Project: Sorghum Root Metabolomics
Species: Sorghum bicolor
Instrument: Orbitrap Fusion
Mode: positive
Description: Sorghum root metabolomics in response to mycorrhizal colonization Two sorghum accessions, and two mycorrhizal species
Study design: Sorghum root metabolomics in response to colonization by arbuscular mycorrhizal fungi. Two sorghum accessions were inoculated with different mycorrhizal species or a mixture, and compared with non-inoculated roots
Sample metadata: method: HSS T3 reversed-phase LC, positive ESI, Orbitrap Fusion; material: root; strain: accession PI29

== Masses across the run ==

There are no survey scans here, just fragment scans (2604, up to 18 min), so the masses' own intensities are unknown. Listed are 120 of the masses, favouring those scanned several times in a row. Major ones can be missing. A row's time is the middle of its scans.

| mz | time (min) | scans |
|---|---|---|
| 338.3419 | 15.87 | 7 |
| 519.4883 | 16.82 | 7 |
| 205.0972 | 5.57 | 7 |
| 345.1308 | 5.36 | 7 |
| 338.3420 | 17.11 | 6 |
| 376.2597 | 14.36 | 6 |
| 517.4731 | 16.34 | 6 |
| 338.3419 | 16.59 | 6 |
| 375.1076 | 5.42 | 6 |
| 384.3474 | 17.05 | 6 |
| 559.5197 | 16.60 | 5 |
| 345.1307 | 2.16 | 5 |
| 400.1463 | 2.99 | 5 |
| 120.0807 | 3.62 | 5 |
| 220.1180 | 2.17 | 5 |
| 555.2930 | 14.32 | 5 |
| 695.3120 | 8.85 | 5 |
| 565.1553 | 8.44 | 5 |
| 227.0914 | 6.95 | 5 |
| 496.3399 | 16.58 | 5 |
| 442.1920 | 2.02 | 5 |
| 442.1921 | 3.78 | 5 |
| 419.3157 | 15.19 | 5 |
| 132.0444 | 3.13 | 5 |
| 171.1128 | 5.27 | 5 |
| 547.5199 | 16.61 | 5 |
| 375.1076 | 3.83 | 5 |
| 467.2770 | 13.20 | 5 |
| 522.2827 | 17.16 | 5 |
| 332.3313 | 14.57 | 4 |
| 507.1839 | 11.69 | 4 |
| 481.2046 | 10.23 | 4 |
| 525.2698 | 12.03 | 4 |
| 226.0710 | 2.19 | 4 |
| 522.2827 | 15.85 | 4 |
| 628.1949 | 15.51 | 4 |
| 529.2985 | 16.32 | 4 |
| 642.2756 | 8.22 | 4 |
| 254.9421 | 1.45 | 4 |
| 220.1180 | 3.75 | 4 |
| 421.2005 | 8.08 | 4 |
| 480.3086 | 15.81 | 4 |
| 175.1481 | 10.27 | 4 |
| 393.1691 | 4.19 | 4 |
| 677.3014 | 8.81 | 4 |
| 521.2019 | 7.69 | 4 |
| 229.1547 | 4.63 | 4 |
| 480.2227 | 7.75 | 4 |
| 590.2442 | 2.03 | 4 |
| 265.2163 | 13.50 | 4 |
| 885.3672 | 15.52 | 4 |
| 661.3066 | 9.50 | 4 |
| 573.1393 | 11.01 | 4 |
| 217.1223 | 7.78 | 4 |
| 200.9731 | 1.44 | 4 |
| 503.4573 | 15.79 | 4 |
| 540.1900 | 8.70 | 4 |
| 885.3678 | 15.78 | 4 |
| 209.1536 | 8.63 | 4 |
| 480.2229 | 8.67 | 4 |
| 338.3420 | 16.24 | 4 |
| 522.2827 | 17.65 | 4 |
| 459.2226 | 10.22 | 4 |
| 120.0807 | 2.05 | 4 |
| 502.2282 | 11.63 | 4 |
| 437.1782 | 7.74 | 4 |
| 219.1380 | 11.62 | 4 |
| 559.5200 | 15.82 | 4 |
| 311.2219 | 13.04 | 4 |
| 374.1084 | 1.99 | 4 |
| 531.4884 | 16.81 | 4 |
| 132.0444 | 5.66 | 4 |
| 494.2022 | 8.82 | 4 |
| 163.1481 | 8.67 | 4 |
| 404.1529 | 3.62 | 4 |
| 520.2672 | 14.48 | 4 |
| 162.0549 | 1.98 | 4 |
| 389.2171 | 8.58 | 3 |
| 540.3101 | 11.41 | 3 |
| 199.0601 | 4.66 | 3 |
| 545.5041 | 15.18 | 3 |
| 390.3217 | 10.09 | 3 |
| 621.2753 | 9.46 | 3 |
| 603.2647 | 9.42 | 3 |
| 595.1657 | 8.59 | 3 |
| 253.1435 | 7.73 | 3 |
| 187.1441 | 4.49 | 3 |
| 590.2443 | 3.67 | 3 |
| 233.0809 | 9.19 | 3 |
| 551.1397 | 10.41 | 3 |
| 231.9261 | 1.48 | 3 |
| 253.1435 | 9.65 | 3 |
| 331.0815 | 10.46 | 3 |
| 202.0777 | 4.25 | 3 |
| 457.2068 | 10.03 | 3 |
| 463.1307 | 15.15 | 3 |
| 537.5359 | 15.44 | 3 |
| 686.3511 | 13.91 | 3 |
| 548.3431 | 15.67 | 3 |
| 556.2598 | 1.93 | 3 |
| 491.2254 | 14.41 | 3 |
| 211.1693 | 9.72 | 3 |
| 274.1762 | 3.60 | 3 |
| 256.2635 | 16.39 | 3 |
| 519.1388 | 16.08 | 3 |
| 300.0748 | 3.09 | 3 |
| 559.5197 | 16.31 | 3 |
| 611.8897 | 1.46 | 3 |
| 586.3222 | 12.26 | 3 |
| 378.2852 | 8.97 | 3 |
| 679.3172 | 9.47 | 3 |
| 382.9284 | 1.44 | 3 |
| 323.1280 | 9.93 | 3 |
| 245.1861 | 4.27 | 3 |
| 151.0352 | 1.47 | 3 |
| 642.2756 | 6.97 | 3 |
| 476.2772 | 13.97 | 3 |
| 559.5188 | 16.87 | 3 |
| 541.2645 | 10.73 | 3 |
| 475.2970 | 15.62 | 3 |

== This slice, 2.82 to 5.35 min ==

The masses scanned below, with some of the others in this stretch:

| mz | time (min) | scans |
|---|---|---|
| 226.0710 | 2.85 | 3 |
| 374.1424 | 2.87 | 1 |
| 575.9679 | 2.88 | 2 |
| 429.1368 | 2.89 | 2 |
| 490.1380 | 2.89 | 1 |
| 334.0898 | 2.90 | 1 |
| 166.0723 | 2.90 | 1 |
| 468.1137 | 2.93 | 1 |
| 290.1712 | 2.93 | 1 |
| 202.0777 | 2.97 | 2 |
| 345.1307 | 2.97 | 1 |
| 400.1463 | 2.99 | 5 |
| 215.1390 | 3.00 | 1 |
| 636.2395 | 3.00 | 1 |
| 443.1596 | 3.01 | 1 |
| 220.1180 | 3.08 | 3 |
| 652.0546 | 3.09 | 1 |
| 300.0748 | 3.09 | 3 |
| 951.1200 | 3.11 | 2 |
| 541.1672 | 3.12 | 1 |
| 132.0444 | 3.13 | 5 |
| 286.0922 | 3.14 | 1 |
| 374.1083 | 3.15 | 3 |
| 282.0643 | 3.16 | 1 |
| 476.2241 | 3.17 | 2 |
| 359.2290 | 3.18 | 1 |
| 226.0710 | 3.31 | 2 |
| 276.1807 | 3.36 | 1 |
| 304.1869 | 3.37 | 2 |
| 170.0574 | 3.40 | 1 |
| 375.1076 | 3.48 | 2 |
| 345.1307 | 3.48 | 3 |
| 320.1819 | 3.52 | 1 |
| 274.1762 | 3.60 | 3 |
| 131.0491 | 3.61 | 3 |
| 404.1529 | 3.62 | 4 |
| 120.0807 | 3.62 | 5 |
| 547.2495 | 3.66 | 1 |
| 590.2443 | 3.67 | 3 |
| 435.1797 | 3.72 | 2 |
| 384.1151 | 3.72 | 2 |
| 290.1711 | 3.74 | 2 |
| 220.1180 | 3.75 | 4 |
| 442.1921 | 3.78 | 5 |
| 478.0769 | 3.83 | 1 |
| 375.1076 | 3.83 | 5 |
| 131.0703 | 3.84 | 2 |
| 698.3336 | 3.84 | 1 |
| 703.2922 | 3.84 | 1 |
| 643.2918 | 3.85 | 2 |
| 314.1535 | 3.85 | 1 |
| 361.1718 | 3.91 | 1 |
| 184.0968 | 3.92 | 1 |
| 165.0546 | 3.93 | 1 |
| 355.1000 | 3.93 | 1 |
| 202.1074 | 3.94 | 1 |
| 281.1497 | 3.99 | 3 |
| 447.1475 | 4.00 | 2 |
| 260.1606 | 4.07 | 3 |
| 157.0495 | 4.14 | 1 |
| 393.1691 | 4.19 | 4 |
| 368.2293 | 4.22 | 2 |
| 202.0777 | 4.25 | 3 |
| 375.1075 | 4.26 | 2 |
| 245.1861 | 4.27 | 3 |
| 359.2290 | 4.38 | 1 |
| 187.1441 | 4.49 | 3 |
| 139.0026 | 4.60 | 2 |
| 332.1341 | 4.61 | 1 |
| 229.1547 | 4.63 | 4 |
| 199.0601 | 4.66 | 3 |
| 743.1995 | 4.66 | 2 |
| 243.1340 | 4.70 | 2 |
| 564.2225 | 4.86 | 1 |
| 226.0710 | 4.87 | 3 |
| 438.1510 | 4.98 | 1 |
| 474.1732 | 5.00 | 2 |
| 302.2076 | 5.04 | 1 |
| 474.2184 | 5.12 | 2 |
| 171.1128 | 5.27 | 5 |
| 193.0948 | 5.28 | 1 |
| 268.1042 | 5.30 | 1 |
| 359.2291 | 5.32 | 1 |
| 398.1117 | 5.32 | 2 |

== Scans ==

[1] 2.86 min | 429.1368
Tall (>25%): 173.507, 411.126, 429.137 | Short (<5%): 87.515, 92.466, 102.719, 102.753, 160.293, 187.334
Best ion formula, uncertain: C17H26NaO11+. A better scan would help confirm this.

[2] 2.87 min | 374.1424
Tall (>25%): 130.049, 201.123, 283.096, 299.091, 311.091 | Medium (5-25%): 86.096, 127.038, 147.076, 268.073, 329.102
Best ion formula, uncertain: C14H25NNaO9+. A better scan would help confirm this. Some main peaks are unassigned, so the spectrum may be mixed.

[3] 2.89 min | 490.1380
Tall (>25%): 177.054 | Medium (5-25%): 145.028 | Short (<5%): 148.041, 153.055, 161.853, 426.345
Candidate ion formulas, none certain: C20H28NO11S+ 0.34.

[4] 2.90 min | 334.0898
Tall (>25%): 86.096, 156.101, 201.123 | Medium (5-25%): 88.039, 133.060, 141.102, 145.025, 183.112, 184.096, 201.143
Composition C14H17NNaO7+; not identified further. Another ion of the same compound would help confirm this. Some main peaks are unassigned, so the spectrum may be mixed.

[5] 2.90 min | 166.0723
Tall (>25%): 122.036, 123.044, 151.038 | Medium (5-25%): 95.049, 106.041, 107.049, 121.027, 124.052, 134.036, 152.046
Small ions: 123.044 C7H7O2+, 107.049 C7H7O+, 95.049 C6H7O+.

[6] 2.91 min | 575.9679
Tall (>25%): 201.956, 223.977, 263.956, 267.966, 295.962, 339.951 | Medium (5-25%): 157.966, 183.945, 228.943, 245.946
Reads as inorganic or metal-containing ion.

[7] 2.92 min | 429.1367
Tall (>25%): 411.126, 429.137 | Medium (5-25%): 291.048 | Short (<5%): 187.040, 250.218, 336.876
Best ion formula, uncertain: C17H26NaO11+.
Assigned peaks: 291.048 C14H11O7+; 411.126 C17H24NaO10+ (H2O lost); 429.137 C17H26NaO11+ precursor

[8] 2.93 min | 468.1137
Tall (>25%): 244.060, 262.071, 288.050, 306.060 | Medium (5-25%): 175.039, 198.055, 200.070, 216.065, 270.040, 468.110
Best ion formula, uncertain: C20H22NO12+.
Assigned peaks: 175.039 C10H7O3+; 198.055 C12H8NO2+; 200.070 C12H10NO2+; 216.065 C12H10NO3+; 244.060 C13H10NO4+; 262.071 C13H12NO5+; 288.050 C14H10NO6+; 306.060 C14H12NO7+; 468.110 C20H22NO12+ precursor

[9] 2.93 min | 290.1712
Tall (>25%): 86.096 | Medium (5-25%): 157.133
C12H24N3O5+; most likely C12H23N3O5 as [M+H]+. No structure assigned.
Structure candidates for C12H23N3O5 [M+H]+, most likely first: Leu-Ser-Ala, CC(C)CC(N)C(=O)NC(CO)C(=O)NC(C)C(=O)O, p=0.14; Leu-Ala-Ser, CC(C)CC(N)C(=O)NC(C)C(=O)NC(CO)C(=O)O, p=0.06; Ile-Ala-Ser, CCC(C)C(N)C(=O)NC(C)C(=O)NC(CO)C(=O)O, p=0.06; not listed, p=0.74
Assigned peaks: 86.096 C5H12N+; 157.133 C8H17N2O+

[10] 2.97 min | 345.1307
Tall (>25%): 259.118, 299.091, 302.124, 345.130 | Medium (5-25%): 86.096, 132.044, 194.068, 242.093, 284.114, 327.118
Probably not a sample metabolite as such: calcium adduct ion, CaC11H26N2O6Na+.

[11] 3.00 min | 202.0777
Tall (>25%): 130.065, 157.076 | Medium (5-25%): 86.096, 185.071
No confident match or formula.

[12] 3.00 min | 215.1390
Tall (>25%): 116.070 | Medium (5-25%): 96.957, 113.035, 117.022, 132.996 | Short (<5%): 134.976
C10H19N2O3+; most likely C10H18N2O3 as [M+H]+. No structure assigned.
Assigned peaks: 113.035 C4H5N2O2+; 116.070 C5H10NO2+ (C5H9NO lost)

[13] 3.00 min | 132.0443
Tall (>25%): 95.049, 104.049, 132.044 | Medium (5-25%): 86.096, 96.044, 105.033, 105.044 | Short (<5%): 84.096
C8H6NO+; most likely C8H5NO as [M+H]+. No structure assigned.

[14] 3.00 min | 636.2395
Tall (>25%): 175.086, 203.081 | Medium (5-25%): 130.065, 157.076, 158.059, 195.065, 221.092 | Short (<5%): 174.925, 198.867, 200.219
Small ions: 158.059 C10H8NO+, 157.076 C10H9N2+, 130.065 C9H8N+.

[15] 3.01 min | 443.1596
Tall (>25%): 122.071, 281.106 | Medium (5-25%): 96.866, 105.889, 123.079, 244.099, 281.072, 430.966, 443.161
Best ion formula, uncertain: C18H27N4O7S+.
Structure candidates for C18H26N4O7S [M+H]+, most likely first: Cc1ncc(Cn2c(C)c(CCOC3OC(CO)C(O)C(O)C3O)sc2=O)c(N)n1 (in silico), p=0.17; not listed, p=0.83
Assigned peaks: 122.071 C6H8N3+; 123.079 C6H9N3+•; 244.099 C11H18NO3S+; 281.106 C12H17N4O2S+; 443.161 C18H27N4O7S+ precursor

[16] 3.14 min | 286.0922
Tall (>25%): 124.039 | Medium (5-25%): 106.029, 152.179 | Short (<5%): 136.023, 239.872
C12H16NO7+; most likely C12H15NO7 as [M+H]+. No structure assigned.
Structure candidates for C12H15NO7 [M+H]+, most likely first: Buchananine, O=C(OCC1OC(O)C(O)C(O)C1O)c1cccnc1, p=0.43; not listed, p=0.57
Assigned peaks: 106.029 C6H4NO+; 124.039 C6H6NO2+; 136.023 C3H6NO5+

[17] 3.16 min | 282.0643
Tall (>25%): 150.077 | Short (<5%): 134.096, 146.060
Composition C9H16NO7S+; not identified further. Another ion of the same compound would help confirm this.

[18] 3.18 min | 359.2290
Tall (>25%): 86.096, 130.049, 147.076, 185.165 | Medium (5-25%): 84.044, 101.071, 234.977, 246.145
C16H31N4O5+; most likely C16H30N4O5 as [M+H]+. No structure assigned.
Structure candidates for C16H30N4O5 [M+H]+, most likely first: Val-Leu-Gln, CC(C)CC(NC(=O)C(N)C(C)C)C(=O)NC(CCC(N)=O)C(=O)O, p=0.21; Val-Ile-Gln, CCC(C)C(NC(=O)C(N)C(C)C)C(=O)NC(CCC(N)=O)C(=O)O, p=0.12; not listed, p=0.67
Assigned peaks: 84.044 C4H6NO+; 86.096 C5H12N+; 101.071 C4H9N2O+; 130.049 C5H8NO3+; 147.076 C5H11N2O3+; 185.165 C10H21N2O+; 246.145 C10H20N3O4+

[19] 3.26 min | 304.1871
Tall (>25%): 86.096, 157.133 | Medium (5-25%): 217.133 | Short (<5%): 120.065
C13H26N3O5+; most likely C13H25N3O5 as [M+H]+. No structure assigned.
Structure candidates for C13H25N3O5 [M+H]+, most likely first: Ala-Leu-Thr, CC(C)CC(NC(=O)C(C)N)C(=O)NC(C(=O)O)C(C)O, p=0.14; Leu-Ala-Thr, CC(C)CC(N)C(=O)NC(C)C(=O)NC(C(=O)O)C(C)O, p=0.04; Ile-Ala-Thr, CCC(C)C(N)C(=O)NC(C)C(=O)NC(C(=O)O)C(C)O, p=0.03; not listed, p=0.79
Assigned peaks: 86.096 C5H12N+; 120.065 C4H10NO3+; 157.133 C8H17N2O+

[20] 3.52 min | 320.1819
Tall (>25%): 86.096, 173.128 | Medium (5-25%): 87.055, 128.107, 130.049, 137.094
C13H26N3O6+; most likely C13H25N3O6 as [M+H]+. No structure assigned.
Assigned peaks: 86.096 C5H12N+; 87.055 C3H7N2O+; 128.107 C7H14NO+; 130.049 C5H8NO3+; 173.128 C8H17N2O2+

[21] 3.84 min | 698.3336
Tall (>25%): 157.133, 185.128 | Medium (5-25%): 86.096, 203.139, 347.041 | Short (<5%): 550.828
Small ions: 157.133 C8H17N2O+, 86.096 C5H12N+.

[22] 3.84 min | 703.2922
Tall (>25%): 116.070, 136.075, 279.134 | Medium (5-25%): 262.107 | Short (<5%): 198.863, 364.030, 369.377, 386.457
Small ions: 136.075 C8H10NO+, 116.070 C5H10NO2+.

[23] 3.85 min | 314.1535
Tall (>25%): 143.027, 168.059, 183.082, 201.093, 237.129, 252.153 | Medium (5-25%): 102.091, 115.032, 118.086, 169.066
Candidate ion formulas, none certain: C14H24N3O3S+ 0.85. If right, neutral C14H23N3O3S, [M+H]+. If C14H24N3O3S+: peaks explained: 252.153 C13H22N3S+, 168.059 C7H10N3S+, 143.027 C5H7N2OS+, 118.086 C5H12NO2+, 115.032 C4H7N2S+, 102.091 C5H12NO+.

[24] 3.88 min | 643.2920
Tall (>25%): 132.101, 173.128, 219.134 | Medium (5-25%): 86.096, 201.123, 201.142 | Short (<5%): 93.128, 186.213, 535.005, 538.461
Small ions: 173.128 C8H17N2O2+, 132.101 C6H14NO2+, 86.096 C5H12N+. Candidate ion formulas, none certain: C26H47N2O16+ 0.41.

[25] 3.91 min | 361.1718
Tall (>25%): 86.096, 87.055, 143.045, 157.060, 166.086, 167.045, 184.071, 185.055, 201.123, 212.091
Small ions: 166.086 C9H12NO2+, 157.060 C6H9N2O3+, 143.045 C5H7N2O3+, 87.055 C3H7N2O+, 86.096 C5H12N+.

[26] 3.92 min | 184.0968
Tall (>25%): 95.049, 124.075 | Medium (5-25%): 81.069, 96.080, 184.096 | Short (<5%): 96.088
C9H14NO3+; most likely C9H13NO3 as [M+H]+. No structure assigned.
Assigned peaks: 81.069 C6H9+; 95.049 C6H7O+ (C3H7NO2 lost); 96.080 C6H10N+ (C3H4O3 lost); 124.075 C7H10NO+ (C2H4O2 lost); 184.096 C9H14NO3+ precursor

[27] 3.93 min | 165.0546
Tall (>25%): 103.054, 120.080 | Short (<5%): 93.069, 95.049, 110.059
Small ions: 103.054 C8H7+.

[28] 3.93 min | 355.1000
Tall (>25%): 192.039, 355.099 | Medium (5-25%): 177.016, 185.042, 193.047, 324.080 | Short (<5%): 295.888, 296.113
Tentatively Leonuriside A, COc1cc(O)cc(OC)c1OC1OC(CO)C(O)C(O)C1O or a related isomer (C14H20O9, [M+Na]+).
Structure candidates for C14H20O9 [M+Na]+, most likely first: Leonuriside A, COc1cc(O)cc(OC)c1OC1OC(CO)C(O)C(O)C1O, p=0.32; Koaburaside, COc1cc(OC2OC(CO)C(O)C(O)C2O)cc(OC)c1O, p=0.16; not listed, p=0.52
Assigned peaks: 177.016 C7H6NaO4+; 185.042 C6H10NaO5+; 192.039 C8H9NaO4+•; 193.047 C8H10NaO4+; 324.080 C13H17NaO8+•; 355.099 C14H20NaO9+ precursor

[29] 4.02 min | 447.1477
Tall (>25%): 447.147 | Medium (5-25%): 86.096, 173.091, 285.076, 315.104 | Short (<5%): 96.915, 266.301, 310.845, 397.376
Precursor loses C5H8O4 to 315.104. Small ions: 173.091 C7H13N2O3+, 86.096 C5H12N+.

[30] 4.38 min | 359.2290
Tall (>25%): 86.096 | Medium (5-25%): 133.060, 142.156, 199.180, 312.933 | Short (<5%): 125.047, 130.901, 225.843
Tentatively Ile-Leu-Asn, CCC(C)C(N)C(=O)NC(CC(C)C)C(=O)NC(CC(N)=O)C(=O)O or a related isomer (C16H30N4O5, [M+H]+).
Structure candidates for C16H30N4O5 [M+H]+, most likely first: Ile-Leu-Asn, CCC(C)C(N)C(=O)NC(CC(C)C)C(=O)NC(CC(N)=O)C(=O)O, p=0.08; Leu-Leu-Asn, CC(C)CC(N)C(=O)NC(CC(C)C)C(=O)NC(CC(N)=O)C(=O)O, p=0.06; Leu-Ile-Asn, CCC(C)C(NC(=O)C(N)CC(C)C)C(=O)NC(CC(N)=O)C(=O)O, p=0.05; Ile-Ile-Asn, CCC(C)C(N)C(=O)NC(C(=O)NC(CC(N)=O)C(=O)O)C(C)CC, p=0.05; not listed, p=0.76
Assigned peaks: 86.096 C5H12N+; 133.060 C4H9N2O3+; 199.180 C11H23N2O+

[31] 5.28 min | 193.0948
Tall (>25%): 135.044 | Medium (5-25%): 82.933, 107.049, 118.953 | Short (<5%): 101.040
Composition C8H14N2NaO2+; not identified further. Another ion of the same compound would help confirm this. Some main peaks are unassigned, so the spectrum may be mixed.

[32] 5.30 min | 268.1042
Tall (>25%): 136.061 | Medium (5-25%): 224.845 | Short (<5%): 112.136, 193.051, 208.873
C10H14N5O4+; most likely C10H13N5O4 as [M+H]+. No structure assigned.
Structure candidates for C10H13N5O4 [M+H]+, most likely first: 2-(hydroxymethyl)-5-(2-imino-1H-purin-9-yl)oxolane-3,4-diol, N=c1nc2c(c[nH]1)ncn2C1OC(CO)C(O)C1O, p=0.14; Adenosine, Nc1ncnc2c1ncn2C1OC(CO)C(O)C1O, p=0.05; 2-(6-aminopurin-9-yl)oxane-3,4,5-triol, Nc1ncnc2c1ncn2C1OCC(O)C(O)C1O, p=0.05; not listed, p=0.76
Assigned peaks: 136.061 C5H6N5+

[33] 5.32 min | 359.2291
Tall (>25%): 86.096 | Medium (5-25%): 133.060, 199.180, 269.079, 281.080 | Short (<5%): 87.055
Tentatively Ile-Leu-Asn, CCC(C)C(N)C(=O)NC(CC(C)C)C(=O)NC(CC(N)=O)C(=O)O or a related isomer (C16H30N4O5, [M+H]+). Likely class: Polypeptides.
Structure candidates for C16H30N4O5 [M+H]+, most likely first: Ile-Leu-Asn, CCC(C)C(N)C(=O)NC(CC(C)C)C(=O)NC(CC(N)=O)C(=O)O, p=0.05; Leu-Leu-Asn, CC(C)CC(N)C(=O)NC(CC(C)C)C(=O)NC(CC(N)=O)C(=O)O, p=0.05; Leu-Ile-Asn, CCC(C)C(NC(=O)C(N)CC(C)C)C(=O)NC(CC(N)=O)C(=O)O, p=0.05; Ile-Ile-Asn, CCC(C)C(N)C(=O)NC(C(=O)NC(CC(N)=O)C(=O)O)C(C)CC, p=0.05; not listed, p=0.80
Assigned peaks: 86.096 C5H12N+; 87.055 C3H7N2O+; 133.060 C4H9N2O3+; 199.180 C11H23N2O+

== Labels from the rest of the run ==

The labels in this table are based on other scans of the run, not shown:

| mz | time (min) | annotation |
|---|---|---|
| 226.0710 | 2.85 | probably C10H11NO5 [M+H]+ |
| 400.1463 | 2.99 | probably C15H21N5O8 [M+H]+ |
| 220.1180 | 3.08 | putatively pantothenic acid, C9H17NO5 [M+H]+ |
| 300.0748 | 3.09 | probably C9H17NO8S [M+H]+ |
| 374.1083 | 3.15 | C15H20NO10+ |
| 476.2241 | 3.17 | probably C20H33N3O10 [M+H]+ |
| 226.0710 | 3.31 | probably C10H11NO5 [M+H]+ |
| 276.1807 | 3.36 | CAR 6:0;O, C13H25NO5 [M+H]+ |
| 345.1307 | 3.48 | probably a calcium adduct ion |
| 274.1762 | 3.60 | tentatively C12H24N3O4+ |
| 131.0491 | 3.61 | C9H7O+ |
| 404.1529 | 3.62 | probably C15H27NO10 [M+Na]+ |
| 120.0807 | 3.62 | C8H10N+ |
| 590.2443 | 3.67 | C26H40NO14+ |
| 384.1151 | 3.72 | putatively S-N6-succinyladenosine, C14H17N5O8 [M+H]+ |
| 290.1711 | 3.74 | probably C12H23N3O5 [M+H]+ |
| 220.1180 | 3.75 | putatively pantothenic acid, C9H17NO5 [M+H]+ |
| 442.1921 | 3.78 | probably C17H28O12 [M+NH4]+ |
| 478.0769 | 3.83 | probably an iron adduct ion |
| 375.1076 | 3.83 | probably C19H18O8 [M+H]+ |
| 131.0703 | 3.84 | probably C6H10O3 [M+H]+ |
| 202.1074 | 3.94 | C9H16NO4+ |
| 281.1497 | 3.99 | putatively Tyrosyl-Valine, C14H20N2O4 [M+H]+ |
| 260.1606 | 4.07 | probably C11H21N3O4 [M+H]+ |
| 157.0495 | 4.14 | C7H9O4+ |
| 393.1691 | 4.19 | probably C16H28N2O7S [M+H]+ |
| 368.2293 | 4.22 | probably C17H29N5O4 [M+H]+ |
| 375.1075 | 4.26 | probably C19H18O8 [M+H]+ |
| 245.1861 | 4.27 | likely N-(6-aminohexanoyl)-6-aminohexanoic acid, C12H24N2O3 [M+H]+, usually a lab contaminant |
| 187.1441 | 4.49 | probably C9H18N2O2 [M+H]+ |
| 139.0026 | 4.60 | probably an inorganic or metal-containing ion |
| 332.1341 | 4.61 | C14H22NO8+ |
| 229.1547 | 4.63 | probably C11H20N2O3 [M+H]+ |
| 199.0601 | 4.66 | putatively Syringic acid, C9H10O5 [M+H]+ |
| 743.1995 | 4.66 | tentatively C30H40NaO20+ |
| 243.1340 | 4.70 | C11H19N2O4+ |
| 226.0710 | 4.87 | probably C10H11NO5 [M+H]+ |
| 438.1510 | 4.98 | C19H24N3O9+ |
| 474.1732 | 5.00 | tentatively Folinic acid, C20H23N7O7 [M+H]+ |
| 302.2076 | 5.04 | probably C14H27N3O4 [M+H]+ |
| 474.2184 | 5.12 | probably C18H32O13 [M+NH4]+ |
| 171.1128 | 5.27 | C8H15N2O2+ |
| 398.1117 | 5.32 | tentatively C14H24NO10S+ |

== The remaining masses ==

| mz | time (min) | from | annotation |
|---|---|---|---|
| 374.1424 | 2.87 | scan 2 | tentatively C14H25NNaO9+ (the spectrum may be mixed) |
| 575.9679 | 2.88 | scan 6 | probably an inorganic or metal-containing ion |
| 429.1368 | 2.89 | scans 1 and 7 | tentatively C17H26NaO11+ |
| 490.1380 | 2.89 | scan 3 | unassigned |
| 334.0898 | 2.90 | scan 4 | probably C14H17NNaO7+ (the spectrum may be mixed) |
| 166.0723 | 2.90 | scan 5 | unassigned |
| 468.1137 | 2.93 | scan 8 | tentatively C20H22NO12+ |
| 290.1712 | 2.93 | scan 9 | probably C12H23N3O5 [M+H]+ |
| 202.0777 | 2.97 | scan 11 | unassigned |
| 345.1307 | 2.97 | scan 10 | probably a calcium adduct ion |
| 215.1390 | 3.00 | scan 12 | probably C10H18N2O3 [M+H]+ |
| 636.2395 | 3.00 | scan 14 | unassigned |
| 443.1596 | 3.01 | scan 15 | tentatively C18H27N4O7S+ |
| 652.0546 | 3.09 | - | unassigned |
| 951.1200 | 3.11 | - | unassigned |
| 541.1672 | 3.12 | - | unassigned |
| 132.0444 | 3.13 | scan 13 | probably C8H5NO [M+H]+ |
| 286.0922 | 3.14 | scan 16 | probably C12H15NO7 [M+H]+ |
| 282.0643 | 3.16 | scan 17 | probably C9H16NO7S+ |
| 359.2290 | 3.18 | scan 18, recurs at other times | probably C16H30N4O5 [M+H]+ (perhaps background, or a peak's tail) |
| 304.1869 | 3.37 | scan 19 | probably C13H25N3O5 [M+H]+ |
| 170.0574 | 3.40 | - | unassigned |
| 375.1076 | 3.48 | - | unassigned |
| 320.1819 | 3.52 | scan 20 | probably C13H25N3O6 [M+H]+ |
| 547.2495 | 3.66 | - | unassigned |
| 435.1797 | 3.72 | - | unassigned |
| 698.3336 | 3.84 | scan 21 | unassigned |
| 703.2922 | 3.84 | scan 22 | unassigned |
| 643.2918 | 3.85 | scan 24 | unassigned |
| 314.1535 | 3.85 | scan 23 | unassigned |
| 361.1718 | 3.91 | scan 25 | unassigned |
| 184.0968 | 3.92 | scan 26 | probably C9H13NO3 [M+H]+ |
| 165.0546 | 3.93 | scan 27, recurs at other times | unassigned (perhaps background, or a peak's tail) |
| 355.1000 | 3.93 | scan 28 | tentatively Leonuriside A or an isomer, C14H20O9 [M+Na]+ |
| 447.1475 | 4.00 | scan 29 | unassigned |
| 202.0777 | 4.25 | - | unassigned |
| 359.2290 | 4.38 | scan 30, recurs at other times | tentatively Ile-Leu-Asn or an isomer, C16H30N4O5 [M+H]+ (perhaps background, or a peak's tail) |
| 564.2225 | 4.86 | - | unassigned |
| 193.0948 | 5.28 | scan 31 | probably C8H14N2NaO2+ (the spectrum may be mixed) |
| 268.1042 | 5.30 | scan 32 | probably C10H13N5O4 [M+H]+ |
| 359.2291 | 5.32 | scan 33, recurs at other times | tentatively Ile-Leu-Asn or an isomer, C16H30N4O5 [M+H]+ (perhaps background, or a peak's tail) |